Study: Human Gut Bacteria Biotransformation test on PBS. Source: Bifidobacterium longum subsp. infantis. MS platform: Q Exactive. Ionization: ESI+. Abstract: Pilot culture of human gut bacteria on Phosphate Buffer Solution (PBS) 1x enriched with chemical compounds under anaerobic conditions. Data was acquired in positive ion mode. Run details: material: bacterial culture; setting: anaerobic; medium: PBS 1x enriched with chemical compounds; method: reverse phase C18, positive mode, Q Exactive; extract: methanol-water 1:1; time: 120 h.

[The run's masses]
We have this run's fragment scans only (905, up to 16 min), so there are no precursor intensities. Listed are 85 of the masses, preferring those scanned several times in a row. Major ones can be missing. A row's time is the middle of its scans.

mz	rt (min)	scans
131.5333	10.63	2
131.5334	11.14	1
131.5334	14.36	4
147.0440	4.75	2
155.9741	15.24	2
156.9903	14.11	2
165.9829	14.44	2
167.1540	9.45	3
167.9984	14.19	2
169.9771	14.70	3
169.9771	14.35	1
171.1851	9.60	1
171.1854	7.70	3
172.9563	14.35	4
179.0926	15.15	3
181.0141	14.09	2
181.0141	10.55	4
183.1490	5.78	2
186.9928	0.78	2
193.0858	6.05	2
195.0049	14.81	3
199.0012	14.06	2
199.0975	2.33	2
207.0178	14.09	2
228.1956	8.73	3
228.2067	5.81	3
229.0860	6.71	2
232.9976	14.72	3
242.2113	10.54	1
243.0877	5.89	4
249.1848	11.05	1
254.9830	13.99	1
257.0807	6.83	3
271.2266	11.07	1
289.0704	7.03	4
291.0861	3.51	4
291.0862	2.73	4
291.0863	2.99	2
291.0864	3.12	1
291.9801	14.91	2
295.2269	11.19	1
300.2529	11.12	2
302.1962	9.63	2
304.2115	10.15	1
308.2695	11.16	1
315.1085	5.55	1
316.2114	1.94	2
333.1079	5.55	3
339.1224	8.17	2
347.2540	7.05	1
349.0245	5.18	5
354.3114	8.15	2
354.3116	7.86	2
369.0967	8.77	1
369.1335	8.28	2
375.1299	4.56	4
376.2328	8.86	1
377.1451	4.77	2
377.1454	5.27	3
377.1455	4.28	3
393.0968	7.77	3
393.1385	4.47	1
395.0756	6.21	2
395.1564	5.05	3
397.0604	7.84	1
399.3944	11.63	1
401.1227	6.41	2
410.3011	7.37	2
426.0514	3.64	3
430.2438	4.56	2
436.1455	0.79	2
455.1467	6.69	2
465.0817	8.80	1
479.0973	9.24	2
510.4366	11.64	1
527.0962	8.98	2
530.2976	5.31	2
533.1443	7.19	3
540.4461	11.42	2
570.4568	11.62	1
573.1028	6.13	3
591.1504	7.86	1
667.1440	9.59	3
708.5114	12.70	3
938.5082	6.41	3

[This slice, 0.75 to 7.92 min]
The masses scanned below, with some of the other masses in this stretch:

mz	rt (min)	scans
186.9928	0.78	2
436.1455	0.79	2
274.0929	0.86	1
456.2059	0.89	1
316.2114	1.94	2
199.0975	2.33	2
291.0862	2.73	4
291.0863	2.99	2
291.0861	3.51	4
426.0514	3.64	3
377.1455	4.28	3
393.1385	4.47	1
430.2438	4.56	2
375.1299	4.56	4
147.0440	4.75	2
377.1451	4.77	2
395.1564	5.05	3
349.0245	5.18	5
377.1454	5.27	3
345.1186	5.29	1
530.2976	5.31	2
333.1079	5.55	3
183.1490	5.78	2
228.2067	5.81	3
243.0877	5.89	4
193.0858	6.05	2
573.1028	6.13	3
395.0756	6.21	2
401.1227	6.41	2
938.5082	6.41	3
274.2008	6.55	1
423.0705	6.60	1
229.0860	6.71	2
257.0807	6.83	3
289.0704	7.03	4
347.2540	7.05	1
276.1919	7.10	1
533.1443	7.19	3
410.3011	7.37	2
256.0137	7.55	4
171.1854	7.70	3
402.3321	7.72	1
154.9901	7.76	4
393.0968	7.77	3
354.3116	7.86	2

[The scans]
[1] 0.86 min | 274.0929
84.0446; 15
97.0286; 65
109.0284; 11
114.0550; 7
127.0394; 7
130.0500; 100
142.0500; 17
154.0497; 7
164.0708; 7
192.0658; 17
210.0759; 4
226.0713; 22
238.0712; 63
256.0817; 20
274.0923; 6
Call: The ion is C11H16NO7+. Likely class: Carboxylic acids and derivatives.
Assigned peaks: 84.0446 C4H6NO+ | 97.0286 C5H5O2+ | 109.0284 C6H5O2+ | 114.0550 C5H8NO2+ | 127.0394 C6H7O3+ | 130.0500 C5H8NO3+ | 142.0500 C6H8NO3+ | 154.0497 C7H8NO3+ | 164.0708 C9H10NO2+ | 192.0658 C10H10NO3+ | 210.0759 C10H12NO4+ | 226.0713 C10H12NO5+ | 238.0712 C11H12NO5+ | 256.0817 C11H14NO6+ | 274.0923 C11H16NO7+ (precursor)
Candidates for C11H17NO8 [M+H-H2O]+, with the chance of each: N-Fructosyl pyroglutamate, O=C(O)C1CCC(=O)N1CC1(O)OC(CO)C(O)C1O 0.12 | O=C(O)C1CCC(=O)N1CC1(O)OCC(O)C(O)C1O 0.07 | O=C(CN1C(=O)CCC1C(=O)O)C(O)C(O)C(O)CO 0.04 | not listed 0.77

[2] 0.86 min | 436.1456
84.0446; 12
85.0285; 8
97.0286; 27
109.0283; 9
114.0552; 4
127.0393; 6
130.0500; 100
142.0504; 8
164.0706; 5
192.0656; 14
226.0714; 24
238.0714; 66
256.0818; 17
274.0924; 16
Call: The ion is C17H26NO12+.
Assigned peaks: 84.0446 C4H6NO+ | 85.0285 C4H5O2+ | 97.0286 C5H5O2+ | 109.0283 C6H5O2+ | 127.0393 C6H7O3+ | 130.0500 C5H8NO3+ | 142.0504 C6H8NO3+ | 164.0706 C9H10NO2+ | 192.0656 C10H10NO3+ | 226.0714 C10H12NO5+ | 238.0714 C11H12NO5+ | 256.0818 C11H14NO6+ | 274.0924 C11H16NO7+

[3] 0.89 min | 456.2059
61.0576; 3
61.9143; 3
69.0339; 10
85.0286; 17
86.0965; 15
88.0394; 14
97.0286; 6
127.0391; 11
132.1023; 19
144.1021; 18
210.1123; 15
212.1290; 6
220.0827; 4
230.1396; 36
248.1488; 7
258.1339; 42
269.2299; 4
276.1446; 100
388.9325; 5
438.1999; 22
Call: Ion C18H34NO12+, likely [M+H]+ of C18H33NO12; structure open.
Assigned peaks: 69.0339 C4H5O+ | 85.0286 C4H5O2+ | 86.0965 C5H12N+ | 88.0394 C3H6NO2+ | 97.0286 C5H5O2+ | 127.0391 C6H7O3+ | 132.1023 C6H14NO2+ | 144.1021 C7H14NO2+ | 210.1123 C11H16NO3+ | 212.1290 C11H18NO3+ | 220.0827 C8H14NO6+ | 230.1396 C11H20NO4+ | 248.1488 C11H22NO5+ | 258.1339 C12H20NO5+ | 276.1446 C12H22NO6+
Candidates for C18H33NO12 [M+H]+, with the chance of each: CC(C)CC(NCC1(O)OCC(O)C(OC2OC(CO)C(O)C(O)C2O)C1O)C(=O)O 0.23 | CC(C)CC(NCC1(O)OC(CO)C(OC2OC(CO)C(O)C(O)C2O)C1O)C(=O)O 0.13 | not listed 0.64

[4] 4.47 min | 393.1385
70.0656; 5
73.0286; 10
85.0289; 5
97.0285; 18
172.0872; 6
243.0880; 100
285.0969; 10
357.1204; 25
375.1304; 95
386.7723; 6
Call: Ion C17H21N4O7+, likely [M+H]+ of C17H20N4O7; structure open.
Assigned peaks: 70.0656 C4H8N+ | 73.0286 C3H5O2+ | 85.0289 C4H5O2+ | 97.0285 C5H5O2+ | 172.0872 C10H10N3+ | 243.0880 C12H11N4O2+ | 285.0969 C13H17O7+ | 357.1204 C17H17N4O5+ | 375.1304 C17H19N4O6+
Candidates for C17H20N4O7 [M+H]+, with the chance of each: Cc1cc2nc3c(=O)[nH]c(=O)nc-3n(CC(O)C(O)C(O)C(O)O)c2cc1C 0.17 | Cc1cc2nc3c(=O)[nH]c(=O)nc-3n(C(O)C(O)C(O)C(O)CO)c2cc1C (in silico) 0.05 | not listed 0.78

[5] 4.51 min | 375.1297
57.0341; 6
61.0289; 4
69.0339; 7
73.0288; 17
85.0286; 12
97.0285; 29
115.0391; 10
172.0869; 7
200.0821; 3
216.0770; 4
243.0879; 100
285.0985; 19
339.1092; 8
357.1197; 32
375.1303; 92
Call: The ion is C17H19N4O6+.
Assigned peaks: 57.0341 C3H5O+ | 69.0339 C4H5O+ | 73.0288 C3H5O2+ | 85.0286 C4H5O2+ | 97.0285 C5H5O2+ | 115.0391 C5H7O3+ | 172.0869 C10H10N3+ | 216.0770 C11H10N3O2+ | 243.0879 C12H11N4O2+ | 285.0985 C14H13N4O3+ | 339.1092 C17H15N4O4+ | 357.1197 C17H17N4O5+ | 375.1303 C17H19N4O6+ (precursor)

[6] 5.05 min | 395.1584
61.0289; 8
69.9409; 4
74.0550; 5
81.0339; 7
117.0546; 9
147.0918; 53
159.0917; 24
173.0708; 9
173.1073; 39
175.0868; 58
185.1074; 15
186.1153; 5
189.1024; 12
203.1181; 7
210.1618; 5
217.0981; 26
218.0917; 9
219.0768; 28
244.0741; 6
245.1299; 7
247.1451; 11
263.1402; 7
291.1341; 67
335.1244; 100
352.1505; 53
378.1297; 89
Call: Unassigned.

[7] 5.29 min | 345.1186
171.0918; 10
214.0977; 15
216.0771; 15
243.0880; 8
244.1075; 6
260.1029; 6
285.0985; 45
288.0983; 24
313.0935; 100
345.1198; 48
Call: Ion C16H17N4O5+, likely [M+H]+ of C16H16N4O5; structure open.
Assigned peaks: 171.0918 C11H11N2+ | 214.0977 C12H12N3O+ | 216.0771 C11H10N3O2+ | 243.0880 C12H11N4O2+ | 244.1075 C13H14N3O2+ | 260.1029 C13H14N3O3+ | 285.0985 C14H13N4O3+ | 288.0983 C14H14N3O4+ | 313.0935 C15H13N4O4+ | 345.1198 C16H17N4O5+ (precursor)

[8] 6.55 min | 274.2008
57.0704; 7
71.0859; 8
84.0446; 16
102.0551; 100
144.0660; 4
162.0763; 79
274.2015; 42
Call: Ion C14H28NO4+, likely [M+H]+ of C14H27NO4; structure open.
Assigned peaks: 57.0704 C4H9+ | 71.0859 C5H11+ | 84.0446 C4H6NO+ | 102.0551 C4H8NO2+ | 162.0763 C6H12NO4+ | 274.2015 C14H28NO4+ (precursor)
Candidates for C14H27NO4 [M+H]+, with the chance of each: CCCCCC(CC)NC(CCCC(=O)O)C(=O)O 0.07 | 3-[2-carboxyethyl(octan-3-yl)amino]propanoic acid, CCCCCC(CC)N(CCC(=O)O)CCC(=O)O 0.07 | not listed 0.86

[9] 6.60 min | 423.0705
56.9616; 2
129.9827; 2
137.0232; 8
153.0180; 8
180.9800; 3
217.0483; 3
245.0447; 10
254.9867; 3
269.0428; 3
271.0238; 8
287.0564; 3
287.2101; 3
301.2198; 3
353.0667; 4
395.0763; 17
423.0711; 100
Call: Best ion formula, uncertain: C22H15O9+.
Assigned peaks: 137.0232 C7H5O3+ | 153.0180 C7H5O4+ | 245.0447 C13H9O5+ | 353.0667 C19H13O7+ | 395.0763 C21H15O8+ | 423.0711 C22H15O9+ (precursor)

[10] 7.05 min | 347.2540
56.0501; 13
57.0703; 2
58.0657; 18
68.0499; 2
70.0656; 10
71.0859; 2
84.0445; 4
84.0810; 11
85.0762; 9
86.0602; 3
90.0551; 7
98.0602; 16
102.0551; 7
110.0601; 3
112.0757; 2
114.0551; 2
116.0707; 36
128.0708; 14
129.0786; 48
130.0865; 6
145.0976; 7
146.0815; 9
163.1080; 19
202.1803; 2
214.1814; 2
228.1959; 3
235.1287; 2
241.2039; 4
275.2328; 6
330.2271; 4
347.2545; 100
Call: Ion C17H35N2O5+; neutral C17H34N2O5, RDBE 2; structure open.
Assigned peaks: 56.0501 C3H6N+ | 57.0703 C4H9+ | 58.0657 C3H8N+ | 70.0656 C4H8N+ | 71.0859 C5H11+ | 84.0445 C4H6NO+ | 84.0810 C5H10N+ | 85.0762 C4H9N2+ | 86.0602 C4H8NO+ | 90.0551 C3H8NO2+ | 98.0602 C5H8NO+ | 102.0551 C4H8NO2+ | 110.0601 C6H8NO+ | 116.0707 C5H10NO2+ | 128.0708 C6H10NO2+ | 130.0865 C6H12NO2+ | 145.0976 C6H13N2O2+ | 146.0815 C6H12NO3+ | 163.1080 C6H15N2O3+ | 202.1803 C11H24NO2+ | 228.1959 C13H26NO2+ | 275.2328 C14H31N2O3+ | 330.2271 C17H32NO5+ | 347.2545 C17H35N2O5+ (precursor)

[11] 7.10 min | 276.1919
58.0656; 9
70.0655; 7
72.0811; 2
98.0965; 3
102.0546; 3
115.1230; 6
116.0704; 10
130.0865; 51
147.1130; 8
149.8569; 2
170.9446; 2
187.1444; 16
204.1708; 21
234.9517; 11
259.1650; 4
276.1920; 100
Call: Best ion formula, uncertain: C12H26N3O4+.
Assigned peaks: 58.0656 C3H8N+ | 70.0655 C4H8N+ | 72.0811 C4H10N+ | 98.0965 C6H12N+ | 102.0546 C4H8NO2+ | 115.1230 C6H15N2+ | 116.0704 C5H10NO2+ | 130.0865 C6H12NO2+ | 147.1130 C6H15N2O2+ | 187.1444 C9H19N2O2+ | 204.1708 C9H22N3O2+ | 259.1650 C12H23N2O4+ | 276.1920 C12H26N3O4+ (precursor)

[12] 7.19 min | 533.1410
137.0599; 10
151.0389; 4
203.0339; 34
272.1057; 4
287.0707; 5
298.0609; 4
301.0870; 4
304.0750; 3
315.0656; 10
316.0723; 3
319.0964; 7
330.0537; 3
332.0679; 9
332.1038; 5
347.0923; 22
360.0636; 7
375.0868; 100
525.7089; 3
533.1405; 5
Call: Unknown.

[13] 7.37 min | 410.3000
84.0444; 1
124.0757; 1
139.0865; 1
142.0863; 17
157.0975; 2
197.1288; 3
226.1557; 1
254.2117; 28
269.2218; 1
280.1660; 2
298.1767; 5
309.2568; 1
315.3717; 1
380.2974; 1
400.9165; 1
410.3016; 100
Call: Ion C22H40N3O4+, likely [M+H]+ of C22H39N3O4; structure open.
Assigned peaks: 84.0444 C4H6NO+ | 124.0757 C7H10NO+ | 139.0865 C7H11N2O+ | 142.0863 C7H12NO2+ | 157.0975 C7H13N2O2+ | 197.1288 C10H17N2O2+ | 254.2117 C15H28NO2+ | 280.1660 C14H22N3O3+ | 298.1767 C14H24N3O4+ | 410.3016 C22H40N3O4+ (precursor)

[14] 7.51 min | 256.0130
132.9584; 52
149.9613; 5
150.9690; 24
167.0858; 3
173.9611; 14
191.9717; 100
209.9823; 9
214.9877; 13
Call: Reads as inorganic or metal-containing ion.

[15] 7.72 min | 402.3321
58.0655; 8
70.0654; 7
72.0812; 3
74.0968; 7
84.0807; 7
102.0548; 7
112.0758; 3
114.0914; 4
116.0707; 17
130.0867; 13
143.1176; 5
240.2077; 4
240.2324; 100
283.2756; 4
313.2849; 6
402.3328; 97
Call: Formula candidates: C21H44N3O4+, score 0.11.

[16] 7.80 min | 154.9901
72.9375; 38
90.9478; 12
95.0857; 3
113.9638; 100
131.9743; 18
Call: Reads as inorganic or metal-containing ion.

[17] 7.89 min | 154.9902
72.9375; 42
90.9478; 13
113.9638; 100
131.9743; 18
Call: Reads as inorganic or metal-containing ion.

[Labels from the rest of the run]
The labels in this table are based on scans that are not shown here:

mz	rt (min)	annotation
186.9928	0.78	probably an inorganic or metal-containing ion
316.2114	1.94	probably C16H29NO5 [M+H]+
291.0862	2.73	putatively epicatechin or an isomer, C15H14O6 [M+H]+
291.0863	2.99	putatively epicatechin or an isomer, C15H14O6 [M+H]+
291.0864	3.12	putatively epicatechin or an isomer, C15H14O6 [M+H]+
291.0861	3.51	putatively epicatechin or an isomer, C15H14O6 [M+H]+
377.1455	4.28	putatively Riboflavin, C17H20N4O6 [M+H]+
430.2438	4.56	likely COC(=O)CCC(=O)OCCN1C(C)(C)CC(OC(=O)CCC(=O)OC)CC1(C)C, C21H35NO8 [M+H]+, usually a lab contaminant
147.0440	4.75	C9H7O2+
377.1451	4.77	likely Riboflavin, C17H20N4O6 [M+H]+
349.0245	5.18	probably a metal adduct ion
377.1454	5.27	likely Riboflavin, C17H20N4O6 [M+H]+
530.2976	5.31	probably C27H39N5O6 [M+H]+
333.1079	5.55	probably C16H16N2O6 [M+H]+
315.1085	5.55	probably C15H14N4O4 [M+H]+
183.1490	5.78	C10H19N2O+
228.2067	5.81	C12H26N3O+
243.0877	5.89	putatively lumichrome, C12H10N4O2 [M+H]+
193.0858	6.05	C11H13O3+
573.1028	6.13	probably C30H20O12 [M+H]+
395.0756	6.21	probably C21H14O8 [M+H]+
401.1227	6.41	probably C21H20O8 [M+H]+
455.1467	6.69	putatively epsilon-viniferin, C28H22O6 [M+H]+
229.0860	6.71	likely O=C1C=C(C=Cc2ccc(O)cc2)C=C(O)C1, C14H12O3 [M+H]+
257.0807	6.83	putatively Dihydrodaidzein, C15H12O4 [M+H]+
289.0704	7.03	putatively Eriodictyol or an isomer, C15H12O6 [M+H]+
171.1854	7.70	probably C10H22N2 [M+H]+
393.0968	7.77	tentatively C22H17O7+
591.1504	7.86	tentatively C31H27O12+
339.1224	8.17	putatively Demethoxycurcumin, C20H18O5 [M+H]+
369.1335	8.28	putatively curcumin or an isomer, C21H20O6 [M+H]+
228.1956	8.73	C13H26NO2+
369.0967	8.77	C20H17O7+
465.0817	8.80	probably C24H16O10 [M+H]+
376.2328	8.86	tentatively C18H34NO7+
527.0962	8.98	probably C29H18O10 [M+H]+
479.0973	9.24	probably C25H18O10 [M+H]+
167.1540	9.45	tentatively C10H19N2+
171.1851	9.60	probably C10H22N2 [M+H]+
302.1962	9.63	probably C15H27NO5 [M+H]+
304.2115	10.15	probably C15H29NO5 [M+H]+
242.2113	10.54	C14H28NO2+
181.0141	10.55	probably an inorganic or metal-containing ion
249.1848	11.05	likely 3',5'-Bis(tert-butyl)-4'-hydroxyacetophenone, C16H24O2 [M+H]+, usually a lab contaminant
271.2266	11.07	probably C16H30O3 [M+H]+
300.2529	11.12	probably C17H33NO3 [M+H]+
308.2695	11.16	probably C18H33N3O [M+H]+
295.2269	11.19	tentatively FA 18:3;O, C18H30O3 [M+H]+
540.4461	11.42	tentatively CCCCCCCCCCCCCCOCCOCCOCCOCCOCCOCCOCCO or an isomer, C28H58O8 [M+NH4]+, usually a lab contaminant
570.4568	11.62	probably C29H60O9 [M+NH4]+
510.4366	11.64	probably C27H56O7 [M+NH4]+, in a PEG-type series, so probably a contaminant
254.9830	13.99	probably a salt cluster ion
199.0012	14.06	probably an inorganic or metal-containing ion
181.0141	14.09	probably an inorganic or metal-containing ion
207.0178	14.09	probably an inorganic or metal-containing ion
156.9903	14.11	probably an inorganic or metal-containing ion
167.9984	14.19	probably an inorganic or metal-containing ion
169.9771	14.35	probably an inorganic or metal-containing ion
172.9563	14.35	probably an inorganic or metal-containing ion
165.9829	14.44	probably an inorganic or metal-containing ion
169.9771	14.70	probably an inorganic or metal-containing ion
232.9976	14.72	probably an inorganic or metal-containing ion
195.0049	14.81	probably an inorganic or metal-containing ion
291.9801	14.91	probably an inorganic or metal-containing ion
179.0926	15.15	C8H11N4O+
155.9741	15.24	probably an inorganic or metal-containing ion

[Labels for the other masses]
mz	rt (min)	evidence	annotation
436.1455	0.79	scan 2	C17H26NO12+
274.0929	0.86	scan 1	C11H16NO7+
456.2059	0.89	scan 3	probably C18H33NO12 [M+H]+
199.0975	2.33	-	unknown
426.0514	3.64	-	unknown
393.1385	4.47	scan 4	probably C17H20N4O7 [M+H]+
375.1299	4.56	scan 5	C17H19N4O6+
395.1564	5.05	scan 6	unknown
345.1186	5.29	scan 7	probably C16H16N4O5 [M+H]+
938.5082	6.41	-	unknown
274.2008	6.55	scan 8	probably C14H27NO4 [M+H]+
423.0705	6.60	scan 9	tentatively C22H15O9+
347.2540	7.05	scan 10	C17H35N2O5+
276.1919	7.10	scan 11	tentatively C12H26N3O4+
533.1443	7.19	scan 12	unknown
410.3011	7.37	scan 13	probably C22H39N3O4 [M+H]+
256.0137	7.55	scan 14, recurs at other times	probably an inorganic or metal-containing ion (perhaps background, or a peak's tail)
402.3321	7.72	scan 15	unknown
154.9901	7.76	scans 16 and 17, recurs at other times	probably an inorganic or metal-containing ion (perhaps background, or a peak's tail)
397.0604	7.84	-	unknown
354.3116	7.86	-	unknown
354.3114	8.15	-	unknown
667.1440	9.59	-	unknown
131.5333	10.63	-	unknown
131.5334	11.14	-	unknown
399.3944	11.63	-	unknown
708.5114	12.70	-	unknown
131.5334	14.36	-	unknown